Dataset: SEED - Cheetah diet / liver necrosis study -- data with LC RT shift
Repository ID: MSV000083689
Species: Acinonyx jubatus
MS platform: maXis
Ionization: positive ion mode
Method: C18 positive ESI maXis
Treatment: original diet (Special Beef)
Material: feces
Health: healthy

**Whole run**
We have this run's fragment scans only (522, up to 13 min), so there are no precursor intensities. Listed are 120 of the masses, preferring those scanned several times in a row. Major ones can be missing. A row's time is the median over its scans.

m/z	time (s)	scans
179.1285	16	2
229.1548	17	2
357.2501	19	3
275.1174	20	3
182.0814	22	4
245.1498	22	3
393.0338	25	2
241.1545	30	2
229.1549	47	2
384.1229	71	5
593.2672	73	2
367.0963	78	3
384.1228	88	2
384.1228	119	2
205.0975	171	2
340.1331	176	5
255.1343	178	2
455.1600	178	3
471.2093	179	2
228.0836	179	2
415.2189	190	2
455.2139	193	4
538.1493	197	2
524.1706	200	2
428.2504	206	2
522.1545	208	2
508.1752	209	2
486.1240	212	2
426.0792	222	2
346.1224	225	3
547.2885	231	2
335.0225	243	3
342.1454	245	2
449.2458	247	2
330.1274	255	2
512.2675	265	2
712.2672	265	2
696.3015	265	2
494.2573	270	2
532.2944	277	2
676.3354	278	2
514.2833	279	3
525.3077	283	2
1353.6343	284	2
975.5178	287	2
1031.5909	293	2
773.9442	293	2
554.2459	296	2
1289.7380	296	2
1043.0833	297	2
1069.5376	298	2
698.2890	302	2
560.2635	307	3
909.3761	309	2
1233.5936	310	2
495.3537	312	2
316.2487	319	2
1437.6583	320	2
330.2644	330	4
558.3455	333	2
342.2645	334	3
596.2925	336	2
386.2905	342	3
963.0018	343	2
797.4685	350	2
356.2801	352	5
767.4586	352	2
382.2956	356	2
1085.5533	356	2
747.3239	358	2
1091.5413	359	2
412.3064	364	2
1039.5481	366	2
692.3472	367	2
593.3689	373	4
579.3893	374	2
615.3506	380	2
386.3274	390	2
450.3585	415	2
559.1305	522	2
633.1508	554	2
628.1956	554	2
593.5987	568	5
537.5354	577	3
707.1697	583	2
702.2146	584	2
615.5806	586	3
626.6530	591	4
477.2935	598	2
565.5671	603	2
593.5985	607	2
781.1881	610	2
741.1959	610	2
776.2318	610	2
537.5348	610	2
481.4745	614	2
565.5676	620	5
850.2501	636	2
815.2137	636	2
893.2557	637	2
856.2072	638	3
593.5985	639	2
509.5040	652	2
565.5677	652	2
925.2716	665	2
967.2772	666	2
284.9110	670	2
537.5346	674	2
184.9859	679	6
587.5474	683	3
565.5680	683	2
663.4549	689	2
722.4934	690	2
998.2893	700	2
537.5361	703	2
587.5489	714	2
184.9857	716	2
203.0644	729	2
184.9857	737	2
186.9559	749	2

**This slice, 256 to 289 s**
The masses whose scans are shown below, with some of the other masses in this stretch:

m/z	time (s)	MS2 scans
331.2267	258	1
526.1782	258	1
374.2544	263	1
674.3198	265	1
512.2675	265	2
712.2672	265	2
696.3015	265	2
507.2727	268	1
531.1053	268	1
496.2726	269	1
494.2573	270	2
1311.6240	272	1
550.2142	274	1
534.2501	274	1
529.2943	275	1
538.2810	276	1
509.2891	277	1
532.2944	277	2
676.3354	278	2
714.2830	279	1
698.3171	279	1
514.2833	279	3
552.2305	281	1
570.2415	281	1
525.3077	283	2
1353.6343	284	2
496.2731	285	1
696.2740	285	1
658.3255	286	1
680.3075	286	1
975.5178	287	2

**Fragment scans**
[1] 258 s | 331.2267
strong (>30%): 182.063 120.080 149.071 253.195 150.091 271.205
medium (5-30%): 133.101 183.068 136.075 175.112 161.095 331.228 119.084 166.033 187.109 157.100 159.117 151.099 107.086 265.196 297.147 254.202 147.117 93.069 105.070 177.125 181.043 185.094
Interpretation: Precursor loses C2H4O2 to 271.205. Small ions: 159.117 C12H15+, 147.117 C11H15+, 133.101 C10H13+, 120.080 C8H10N+, 105.070 C8H9+, 93.069 C7H9+.

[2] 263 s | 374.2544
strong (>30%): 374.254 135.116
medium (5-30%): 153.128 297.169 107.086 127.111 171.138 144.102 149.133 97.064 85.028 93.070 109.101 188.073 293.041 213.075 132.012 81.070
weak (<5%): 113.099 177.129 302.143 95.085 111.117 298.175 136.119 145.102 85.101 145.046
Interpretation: Likely formula C19H35NO6 ([M+H]+, ion C19H36NO6+).
Candidates for C19H35NO6 [M+H]+, with the chance of each:
  CCCCCC(O)C1CCC(CC(=O)OC(CC(=O)[O-])C[N+](C)(C)C)O1 (in silico): 12%
  other: 88%
Peak assignments:
  m/z 81.070 C6H9+
  m/z 85.028 C4H5O2+
  m/z 85.101 C6H13+
  m/z 93.070 C7H9+
  m/z 95.085 C7H11+
  m/z 97.064 C6H9O+
  m/z 107.086 C8H11+
  m/z 109.101 C8H13+
  m/z 111.117 C8H15+
  m/z 127.111 C8H15O+
  m/z 135.116 C10H15+
  m/z 144.102 C7H14NO2+
  m/z 149.133 C11H17+
  m/z 153.128 C10H17O+
  m/z 171.138 C10H19O2+
  m/z 297.169 C16H25O5+
  m/z 374.254 C19H36NO6+ precursor

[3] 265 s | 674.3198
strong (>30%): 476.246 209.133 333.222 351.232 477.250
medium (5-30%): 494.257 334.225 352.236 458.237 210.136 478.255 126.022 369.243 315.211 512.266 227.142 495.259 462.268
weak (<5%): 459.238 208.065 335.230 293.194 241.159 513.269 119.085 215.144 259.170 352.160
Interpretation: Tentative composition C32H52NO12S+.
Candidates for C32H51NO12S [M+H]+, with the chance of each:
  CC(CCC(=O)NCCS(=O)(=O)O)C1CCC2C3C(O)CC4=CC(=O)CCC4(C)C3CC(OC3OC(CO)C(O)C(O)C3O)C12C (in silico): 8%
  CC(CCC(=O)NCCS(=O)(=O)O)C1CCC2C3C(OC4OC(CO)C(O)C(O)C4O)CC4=CC(=O)CCC4(C)C3CC(O)C12C (in silico): 4%
  other: 88%
Peak assignments:
  m/z 126.022 C2H8NO3S+
  m/z 209.133 C16H17+
  m/z 227.142 C16H19O+
  m/z 315.211 C24H27+
  m/z 333.222 C24H29O+
  m/z 351.232 C24H31O2+
  m/z 369.243 C24H33O3+
  m/z 458.237 C22H36NO9+
  m/z 476.246 C26H38NO5S+
  m/z 494.257 C26H40NO6S+
  m/z 512.266 C26H42NO7S+

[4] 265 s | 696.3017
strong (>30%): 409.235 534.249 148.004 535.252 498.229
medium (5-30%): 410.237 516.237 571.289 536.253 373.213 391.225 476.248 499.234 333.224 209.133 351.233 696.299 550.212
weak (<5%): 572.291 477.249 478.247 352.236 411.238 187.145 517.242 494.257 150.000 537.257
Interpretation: Tentative composition C32H51NNaO12S+.
Candidates for C32H51NO12S [M+Na]+, with the chance of each:
  CC(CCC(=O)NCCS(=O)(=O)O)C1CCC2C3C(O)CC4=CC(=O)CCC4(C)C3CC(OC3OC(CO)C(O)C(O)C3O)C12C (in silico): 12%
  CC(CCC(=O)NCCS(=O)(=O)O)C1CCC2C3C(OC4OC(CO)C(O)C(O)C4O)CC4=CC(=O)CCC4(C)C3CC(O)C12C (in silico): 3%
  other: 85%
Peak assignments:
  m/z 148.004 C2H7NNaO3S+
  m/z 333.224 C21H33OS+
  m/z 391.225 C24H32NaO3+
  m/z 409.235 C24H34NaO4+
  m/z 534.249 C26H41NNaO7S+
  m/z 696.299 C32H51NNaO12S+ precursor

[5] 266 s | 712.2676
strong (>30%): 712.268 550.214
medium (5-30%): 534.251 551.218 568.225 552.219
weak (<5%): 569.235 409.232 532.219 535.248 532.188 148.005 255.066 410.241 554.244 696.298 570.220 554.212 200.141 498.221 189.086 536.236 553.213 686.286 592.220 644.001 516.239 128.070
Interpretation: Precursor loses C6H10O5 to 550.214.

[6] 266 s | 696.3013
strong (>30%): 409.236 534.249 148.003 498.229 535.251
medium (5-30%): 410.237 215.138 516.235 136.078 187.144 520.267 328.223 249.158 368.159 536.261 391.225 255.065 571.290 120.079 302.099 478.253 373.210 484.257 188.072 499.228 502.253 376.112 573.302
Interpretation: Tentative composition C32H51NNaO12S+.
Candidates for C32H51NO12S [M+Na]+, with the chance of each:
  CC(CCC(=O)NCCS(=O)(=O)O)C1CCC2C3C(O)CC4=CC(=O)CCC4(C)C3CC(OC3OC(CO)C(O)C(O)C3O)C12C (in silico): 14%
  other: 86%
Peak assignments:
  m/z 120.079 C6H11NNa+
  m/z 136.078 C5H14NOS+
  m/z 188.072 C6H15NNaO2S+
  m/z 255.065 C15H11O4+
  m/z 391.225 C24H32NaO3+
  m/z 409.236 C24H34NaO4+
  m/z 484.257 C21H42NO9S+
  m/z 534.249 C26H41NNaO7S+
  m/z 573.302 C30H46NaO9+

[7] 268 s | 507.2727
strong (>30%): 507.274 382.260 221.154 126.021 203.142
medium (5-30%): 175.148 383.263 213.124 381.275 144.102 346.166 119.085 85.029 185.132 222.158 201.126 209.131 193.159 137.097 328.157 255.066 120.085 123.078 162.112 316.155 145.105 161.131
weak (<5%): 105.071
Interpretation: Tentative composition C23H43N2O8S+.
Peak assignments:
  m/z 85.029 C4H5O2+
  m/z 119.085 C9H11+
  m/z 120.085 C5H14NS+
  m/z 144.102 C7H14NO2+
  m/z 162.112 C7H16NO3+
  m/z 175.148 C13H19+
  m/z 185.132 C14H17+
  m/z 193.159 C13H21O+
  m/z 201.126 C14H17O+
  m/z 203.142 C14H19O+
  m/z 209.131 C8H21N2O2S+
  m/z 213.124 C10H17N2O3+
  m/z 221.154 C14H21O2+
  m/z 255.066 C15H11O4+
  m/z 328.157 C16H26NO4S+
  m/z 381.275 C21H37N2O4+
  m/z 382.260 C21H36NO5+
  m/z 507.274 C23H43N2O8S+ precursor

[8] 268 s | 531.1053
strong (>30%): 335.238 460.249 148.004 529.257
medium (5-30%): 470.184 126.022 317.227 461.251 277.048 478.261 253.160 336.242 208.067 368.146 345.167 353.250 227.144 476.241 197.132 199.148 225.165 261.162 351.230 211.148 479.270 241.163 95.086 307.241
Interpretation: The ion is C30H20NaO8+. This scan alone may not settle the call. Much of the strong signal is not assigned to this ion.

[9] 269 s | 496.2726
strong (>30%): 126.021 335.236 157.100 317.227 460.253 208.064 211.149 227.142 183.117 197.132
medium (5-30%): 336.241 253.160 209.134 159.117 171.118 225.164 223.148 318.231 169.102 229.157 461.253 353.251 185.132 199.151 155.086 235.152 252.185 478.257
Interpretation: [M+H-H2O]+ of C26H43NO7S; a weak lead is 7-oxo-taurodeoxycholate, CC(CCC(=O)NCCS(=O)(=O)O)C1CCC2C3C(=O)CC4CC(O)CCC4(C)C3CC(O)C12C or something close to it.
Candidates, with the chance of each:
  7-oxo-taurodeoxycholate, CC(CCC(=O)NCCS(=O)(=O)O)C1CCC2C3C(=O)CC4CC(O)CCC4(C)C3CC(O)C12C as [M+H-H2O]+: 28%
  CC(CCC(=O)NCCS(=O)(=O)O)C1CCC2C3=CCC4CC(O)CCC4(C)C3CC(=O)C21C as [M+H]+ (in silico): 9%
  other: 63%
Peak assignments:
  m/z 126.021 C2H8NO3S+
  m/z 155.086 C12H11+
  m/z 157.100 C12H13+
  m/z 159.117 C12H15+
  m/z 183.117 C14H15+
  m/z 185.132 C14H17+
  m/z 197.132 C15H17+
  m/z 199.151 C12H23S+
  m/z 208.064 C7H14NO4S+
  m/z 211.149 C16H19+
  m/z 223.148 C17H19+
  m/z 225.164 C17H21+
  m/z 227.142 C16H19O+
  m/z 235.152 C15H23S+
  m/z 317.227 C24H29+
  m/z 335.236 C24H31O+
  m/z 353.251 C21H37O2S+
  m/z 460.253 C26H38NO4S+ (2 H2O lost)

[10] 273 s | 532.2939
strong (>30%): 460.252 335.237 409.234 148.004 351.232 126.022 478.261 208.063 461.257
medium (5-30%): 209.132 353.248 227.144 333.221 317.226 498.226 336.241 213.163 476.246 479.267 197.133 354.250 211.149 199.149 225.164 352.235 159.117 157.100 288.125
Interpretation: Likely formula C26H45NO8S ([M+H]+, ion C26H46NO8S+). Class: Steroids and steroid derivatives.
Candidates for C26H45NO8S [M+H]+, with the chance of each:
  CC(CCC(=O)NCCS(=O)(=O)O)C1CCC2C3C(O)CC4C(O)C(O)CCC4(C)C3CC(O)C12C: 9%
  CC(CCC(=O)NCCS(=O)(=O)O)C1CCC2(O)C3C(O)CC4CC(O)CC(O)C4(C)C3CCC12C: 6%
  CC(CCC(=O)NCCS(=O)(=O)O)C1CCC2C3C(O)C(O)C4CC(O)CCC4(C)C3CC(O)C12C (in silico): 4%
  other: 81%
Peak assignments:
  m/z 126.022 C2H8NO3S+
  m/z 157.100 C12H13+
  m/z 159.117 C12H15+
  m/z 197.133 C15H17+
  m/z 208.063 C7H14NO4S+
  m/z 209.132 C16H17+
  m/z 211.149 C16H19+
  m/z 225.164 C17H21+
  m/z 288.125 C13H22NO4S+
  m/z 317.226 C24H29+
  m/z 333.221 C24H29O+
  m/z 335.237 C24H31O+
  m/z 351.232 C24H31O2+
  m/z 353.248 C24H33O2+
  m/z 460.252 C26H38NO4S+
  m/z 478.261 C26H40NO5S+ (3 H2O lost)

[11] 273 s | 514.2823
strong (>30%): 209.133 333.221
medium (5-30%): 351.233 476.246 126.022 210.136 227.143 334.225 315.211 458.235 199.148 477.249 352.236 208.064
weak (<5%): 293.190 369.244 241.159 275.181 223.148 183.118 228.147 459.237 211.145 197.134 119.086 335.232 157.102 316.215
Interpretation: Elutes with scan 10, and the two masses fit one molecule, C26H45NO8S, as [M+H]+ there and [M+H-H2O]+ here. The ion is then C26H44NO7S+.
Candidates for C26H43NO7S [M+H]+, with the chance of each:
  7-oxo-taurodeoxycholate, CC(CCC(=O)NCCS(=O)(=O)O)C1CCC2C3C(=O)CC4CC(O)CCC4(C)C3CC(O)C12C: 25%
  other: 75%
Peak assignments:
  m/z 126.022 C2H8NO3S+
  m/z 199.148 C15H19+
  m/z 208.064 C7H14NO4S+
  m/z 209.133 C16H17+
  m/z 227.143 C16H19O+
  m/z 315.211 C24H27+
  m/z 333.221 C24H29O+
  m/z 351.233 C24H31O2+
  m/z 369.244 C21H37O3S+

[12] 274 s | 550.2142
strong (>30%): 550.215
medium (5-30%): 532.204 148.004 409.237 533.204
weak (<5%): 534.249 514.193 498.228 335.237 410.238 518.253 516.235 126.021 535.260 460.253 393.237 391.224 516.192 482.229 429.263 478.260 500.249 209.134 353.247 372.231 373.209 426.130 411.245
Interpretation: Precursor loses H2O to 532.204, 2 H2O to 514.193.

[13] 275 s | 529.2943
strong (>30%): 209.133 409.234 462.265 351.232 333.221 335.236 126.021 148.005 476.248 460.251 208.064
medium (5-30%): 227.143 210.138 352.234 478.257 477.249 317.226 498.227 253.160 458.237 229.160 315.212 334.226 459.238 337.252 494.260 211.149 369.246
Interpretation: Likely formula C26H41NO7S ([M+NH4]+, ion C26H45N2O7S+). Class: Steroids and steroid derivatives.
Peak assignments:
  m/z 208.064 C7H14NO4S+
  m/z 211.149 C16H19+
  m/z 227.143 C16H19O+
  m/z 315.212 C24H27+
  m/z 369.246 C21H37O3S+
  m/z 409.234 C21H33N2O6+
  m/z 458.237 C26H36NO4S+

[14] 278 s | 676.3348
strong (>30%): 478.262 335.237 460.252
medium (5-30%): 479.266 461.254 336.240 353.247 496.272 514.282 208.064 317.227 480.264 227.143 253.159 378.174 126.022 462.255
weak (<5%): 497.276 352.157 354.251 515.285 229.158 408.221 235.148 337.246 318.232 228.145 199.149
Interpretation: Likely formula C32H53NO12S ([M+H]+, ion C32H54NO12S+). Class: Steroids and steroid derivatives.
Peak assignments:
  m/z 126.022 C2H8NO3S+
  m/z 208.064 C7H14NO4S+
  m/z 227.143 C16H19O+
  m/z 253.159 C18H21O+
  m/z 317.227 C24H29+
  m/z 335.237 C24H31O+
  m/z 353.247 C24H33O2+
  m/z 460.252 C22H38NO9+
  m/z 478.262 C26H40NO5S+
  m/z 480.264 C22H42NO8S+
  m/z 496.272 C26H42NO6S+
  m/z 514.282 C26H44NO7S+

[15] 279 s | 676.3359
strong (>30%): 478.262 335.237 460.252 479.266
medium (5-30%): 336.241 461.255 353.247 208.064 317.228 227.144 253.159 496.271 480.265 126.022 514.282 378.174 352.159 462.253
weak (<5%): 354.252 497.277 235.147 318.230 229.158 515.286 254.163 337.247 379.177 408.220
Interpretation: Likely formula C32H53NO12S ([M+H]+, ion C32H54NO12S+). Class: Steroids and steroid derivatives.
Peak assignments:
  m/z 126.022 C2H8NO3S+
  m/z 208.064 C7H14NO4S+
  m/z 227.144 C16H19O+
  m/z 253.159 C18H21O+
  m/z 335.237 C24H31O+
  m/z 353.247 C24H33O2+
  m/z 378.174 C20H28NO4S+
  m/z 478.262 C26H40NO5S+
  m/z 496.271 C26H42NO6S+
  m/z 514.282 C26H44NO7S+

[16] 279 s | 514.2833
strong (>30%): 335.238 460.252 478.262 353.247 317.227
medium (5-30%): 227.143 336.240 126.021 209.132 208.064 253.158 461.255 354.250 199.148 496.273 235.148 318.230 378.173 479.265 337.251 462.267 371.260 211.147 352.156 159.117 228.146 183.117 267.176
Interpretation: Comes out with scan 10, and together they fit one molecule, C26H45NO8S, as [M+H]+ there and [M+H-H2O]+ here. Without that clue: Likely 7-oxo-taurodeoxycholate, CC(CCC(=O)NCCS(=O)(=O)O)C1CCC2C3C(=O)CC4CC(O)CCC4(C)C3CC(O)C12C (C26H43NO7S, [M+H]+). Class: Steroids and steroid derivatives.
Candidates for C26H43NO7S [M+H]+, with the chance of each:
  7-oxo-taurodeoxycholate, CC(CCC(=O)NCCS(=O)(=O)O)C1CCC2C3C(=O)CC4CC(O)CCC4(C)C3CC(O)C12C: 70%
  other: 30%
Peak assignments:
  m/z 126.021 C2H8NO3S+
  m/z 159.117 C12H15+
  m/z 183.117 C14H15+
  m/z 199.148 C15H19+
  m/z 208.064 C7H14NO4S+ (*C(C)CCC(=O)NCCS(=O)(=O)O)
  m/z 209.132 C16H17+
  m/z 211.147 C16H19+
  m/z 227.143 C16H19O+
  m/z 235.148 C18H19+
  m/z 253.158 C18H21O+
  m/z 317.227 C24H29+
  m/z 335.238 C24H31O+
  m/z 353.247 C24H33O2+
  m/z 371.260 C21H39O3S+
  m/z 460.252 C26H38NO4S+ (3 H2O lost)
  m/z 478.262 C26H40NO5S+ (2 H2O lost)
  m/z 496.273 C26H42NO6S+ (H2O lost)

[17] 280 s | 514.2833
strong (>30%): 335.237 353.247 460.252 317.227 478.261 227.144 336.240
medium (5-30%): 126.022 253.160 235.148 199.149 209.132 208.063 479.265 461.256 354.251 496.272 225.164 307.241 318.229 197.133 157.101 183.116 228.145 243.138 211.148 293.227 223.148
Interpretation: Appears at about the same time as scan 10, and together they fit one molecule, C26H45NO8S, as [M+H]+ there and [M+H-H2O]+ here. Going by this scan only: Likely 7-oxo-taurodeoxycholate, CC(CCC(=O)NCCS(=O)(=O)O)C1CCC2C3C(=O)CC4CC(O)CCC4(C)C3CC(O)C12C (C26H43NO7S, [M+H]+).
Candidates for C26H43NO7S [M+H]+, with the chance of each:
  7-oxo-taurodeoxycholate, CC(CCC(=O)NCCS(=O)(=O)O)C1CCC2C3C(=O)CC4CC(O)CCC4(C)C3CC(O)C12C: 70%
  other: 30%
Peak assignments:
  m/z 126.022 C2H8NO3S+
  m/z 157.101 C12H13+
  m/z 183.116 C14H15+
  m/z 197.133 C15H17+
  m/z 199.149 C15H19+
  m/z 208.063 C7H14NO4S+ (*C(C)CCC(=O)NCCS(=O)(=O)O)
  m/z 209.132 C16H17+
  m/z 211.148 C16H19+
  m/z 223.148 C17H19+
  m/z 225.164 C17H21+
  m/z 227.144 C16H19O+
  m/z 235.148 C18H19+
  m/z 243.138 C16H19O2+
  m/z 253.160 C18H21O+
  m/z 307.241 C23H31+
  m/z 317.227 C24H29+
  m/z 335.237 C24H31O+
  m/z 353.247 C24H33O2+
  m/z 460.252 C26H38NO4S+ (3 H2O lost)
  m/z 478.261 C26H40NO5S+ (2 H2O lost)
  m/z 496.272 C26H42NO6S+ (H2O lost)

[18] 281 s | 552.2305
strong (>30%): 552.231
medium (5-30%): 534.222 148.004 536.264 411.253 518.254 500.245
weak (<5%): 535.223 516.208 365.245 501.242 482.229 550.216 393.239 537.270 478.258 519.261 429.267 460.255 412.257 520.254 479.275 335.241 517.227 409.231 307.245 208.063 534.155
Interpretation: Precursor loses 2 H2O to 516.208.

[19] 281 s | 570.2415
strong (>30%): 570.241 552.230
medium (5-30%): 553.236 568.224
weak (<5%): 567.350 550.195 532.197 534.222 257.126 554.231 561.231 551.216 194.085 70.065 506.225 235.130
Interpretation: Candidate ion formulas, none certain: C34H37NO5P+, score 0.78; C23H40NO15+, score 0.22. Precursor loses H2O to 552.230.

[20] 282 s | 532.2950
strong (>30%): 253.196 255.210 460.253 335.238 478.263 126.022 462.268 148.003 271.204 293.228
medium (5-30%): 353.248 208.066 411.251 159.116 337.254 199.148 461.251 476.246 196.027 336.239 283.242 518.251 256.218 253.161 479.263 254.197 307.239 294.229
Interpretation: Likely formula C26H45NO8S ([M+H]+, ion C26H46NO8S+).

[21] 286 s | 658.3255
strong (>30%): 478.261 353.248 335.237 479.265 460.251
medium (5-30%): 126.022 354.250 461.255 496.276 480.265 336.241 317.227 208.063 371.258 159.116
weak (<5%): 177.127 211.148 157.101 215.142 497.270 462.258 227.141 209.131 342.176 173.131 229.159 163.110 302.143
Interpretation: Likely formula C32H51NO11S ([M+H]+, ion C32H52NO11S+). Class: Steroids and steroid derivatives.
Candidates for C32H51NO11S [M+H]+, with the chance of each:
  CC(CCC(=O)NCCS(=O)(=O)O)C1CCC2C3C(OC4OC(CO)C(O)C(O)C4O)CC4=CC(=O)CCC4(C)C3CCC12C (in silico): 15%
  other: 85%
Peak assignments:
  m/z 126.022 C2H8NO3S+
  m/z 159.116 C12H15+
  m/z 177.127 C12H17O+
  m/z 211.148 C16H19+
  m/z 317.227 C24H29+
  m/z 335.237 C24H31O+
  m/z 353.248 C24H33O2+
  m/z 371.258 C24H35O3+
  m/z 460.251 C26H38NO4S+
  m/z 478.261 C26H40NO5S+
  m/z 496.276 C22H42NO11+

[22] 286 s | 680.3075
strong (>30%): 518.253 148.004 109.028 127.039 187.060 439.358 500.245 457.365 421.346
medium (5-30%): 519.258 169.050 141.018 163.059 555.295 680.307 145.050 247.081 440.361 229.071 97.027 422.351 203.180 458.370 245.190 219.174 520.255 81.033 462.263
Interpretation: Appears at about the same time as scan 21, and the two masses fit one molecule, C32H51NO11S, as [M+H]+ there and [M+Na]+ here. So this ion is probably C32H51NNaO11S+.
Peak assignments:
  m/z 81.033 C5H5O+
  m/z 97.027 C5H5O2+
  m/z 109.028 C6H5O2+
  m/z 127.039 C6H7O3+
  m/z 141.018 C6H5O4+
  m/z 145.050 C6H9O4+
  m/z 148.004 C2H7NNaO3S+
  m/z 163.059 C6H11O5+
  m/z 169.050 C8H9O4+
  m/z 187.060 C8H11O5+
  m/z 203.180 C15H23+
  m/z 219.174 C15H23O+
  m/z 229.071 C10H13O6+
  m/z 245.190 C17H25O+
  m/z 247.081 C10H15O7+
  m/z 421.346 C30H45O+
  m/z 439.358 C30H47O2+
  m/z 518.253 C26H41NNaO6S+
  m/z 555.295 C27H48NaO8S+
  m/z 680.307 C32H51NNaO11S+ precursor

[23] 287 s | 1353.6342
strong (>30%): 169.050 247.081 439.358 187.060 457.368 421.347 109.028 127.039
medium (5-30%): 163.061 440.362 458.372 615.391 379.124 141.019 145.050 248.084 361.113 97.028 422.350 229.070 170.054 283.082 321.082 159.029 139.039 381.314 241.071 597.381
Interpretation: Likely formula C63H100O31 ([M+H]+, ion C63H101O31+).
Candidates for C63H100O31 [M+H]+, with the chance of each:
  CC(=O)OCC1OC(OC2C(O)COC(OC3C(O)C(C)(C)CC4C5=CCC6C7(C)CCC(OC8OC(C(=O)O)C(O)C(O)C8OC8OC(CO)C(O)C(O)C8OC8OC(CO)C(O)C(O)C8O)C(C)(CO)C7CCC6(C)C5(C)CCC43C)C2O)C(O)C(O)C1OC(C)=O (in silico): 7%
  CC(=O)OCC1OC(OC2C(O)COC(OC3C(O)C(C)(C)CC4C5=CCC6C7(C)CCC(OC8OC(C(=O)O)C(O)C(O)C8OC8OC(CO)C(O)C(O)C8OC8OC(CO)C(O)C(O)C8O)C(C)(CO)C7CCC6(C)C5(C)CCC43C)C2O)C(O)C(OC(C)=O)C1O (in silico): 5%
  other: 88%
Peak assignments:
  m/z 97.028 C5H5O2+
  m/z 109.028 C6H5O2+
  m/z 127.039 C6H7O3+
  m/z 139.039 C7H7O3+
  m/z 141.019 C6H5O4+
  m/z 145.050 C6H9O4+
  m/z 159.029 C6H7O5+
  m/z 163.061 C6H11O5+
  m/z 169.050 C8H9O4+
  m/z 187.060 C8H11O5+
  m/z 229.070 C10H13O6+
  m/z 241.071 C11H13O6+
  m/z 247.081 C10H15O7+
  m/z 283.082 C13H15O7+
  m/z 321.082 C12H17O10+
  m/z 361.113 C15H21O10+
  m/z 379.124 C15H23O11+
  m/z 381.314 C27H41O+
  m/z 421.347 C30H45O+
  m/z 439.358 C30H47O2+
  m/z 457.368 C30H49O3+

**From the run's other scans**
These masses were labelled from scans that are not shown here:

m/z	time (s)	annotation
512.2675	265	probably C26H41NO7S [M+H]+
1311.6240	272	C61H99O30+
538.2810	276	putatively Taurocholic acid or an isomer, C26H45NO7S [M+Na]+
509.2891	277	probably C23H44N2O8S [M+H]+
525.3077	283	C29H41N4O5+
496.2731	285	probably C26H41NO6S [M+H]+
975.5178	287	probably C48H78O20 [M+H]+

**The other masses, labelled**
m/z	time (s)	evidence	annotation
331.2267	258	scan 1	unlabelled
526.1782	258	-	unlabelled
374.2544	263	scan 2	probably C19H35NO6 [M+H]+
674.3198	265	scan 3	tentatively C32H52NO12S+
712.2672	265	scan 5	unlabelled
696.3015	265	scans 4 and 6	tentatively C32H51NNaO12S+
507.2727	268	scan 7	tentatively C23H43N2O8S+
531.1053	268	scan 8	probably C30H20NaO8+ (the spectrum may be mixed)
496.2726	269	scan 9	tentatively 7-oxo-taurodeoxycholate or an isomer, C26H43NO7S [M+H-H2O]+
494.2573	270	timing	probably [M+H-H2O]+ of the molecule that gives 512.2675 (C26H41NO7S)
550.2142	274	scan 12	unlabelled
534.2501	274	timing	probably [M+Na]+ of the molecule that gives 529.2943 (C26H41NO7S)
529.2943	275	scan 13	probably C26H41NO7S [M+NH4]+
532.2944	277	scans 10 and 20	probably C26H45NO8S [M+H]+
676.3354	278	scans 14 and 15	probably C32H53NO12S [M+H]+
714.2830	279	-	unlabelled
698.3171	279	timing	probably [M+Na]+ of the molecule that gives 676.3354 (C32H53NO12S)
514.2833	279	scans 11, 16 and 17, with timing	likely 7-oxo-taurodeoxycholate, C26H43NO7S [M+H]+, though it may just be [M+H-H2O]+ of the molecule that gives 532.2944 (C26H45NO8S)
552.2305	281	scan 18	unlabelled
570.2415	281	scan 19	unlabelled
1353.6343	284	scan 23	probably C63H100O31 [M+H]+
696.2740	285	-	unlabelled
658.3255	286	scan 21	probably C32H51NO11S [M+H]+
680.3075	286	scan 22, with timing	probably [M+Na]+ of the molecule that gives 658.3255 (C32H51NO11S)

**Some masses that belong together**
- At 265 s, 2 masses probably come from one molecule, C26H41NO7S: 512.2675 [M+H]+ and 494.2573 [M+H-H2O]+.
- At 275 s, 2 masses probably come from one molecule, C26H41NO7S: 529.2943 [M+NH4]+ and 534.2501 [M+Na]+.
- At 278 s, 2 masses probably come from one molecule, C32H53NO12S: 676.3354 [M+H]+ and 698.3171 [M+Na]+.
- At 286 s, 2 masses probably come from one molecule, C32H51NO11S: 658.3255 [M+H]+ and 680.3075 [M+Na]+.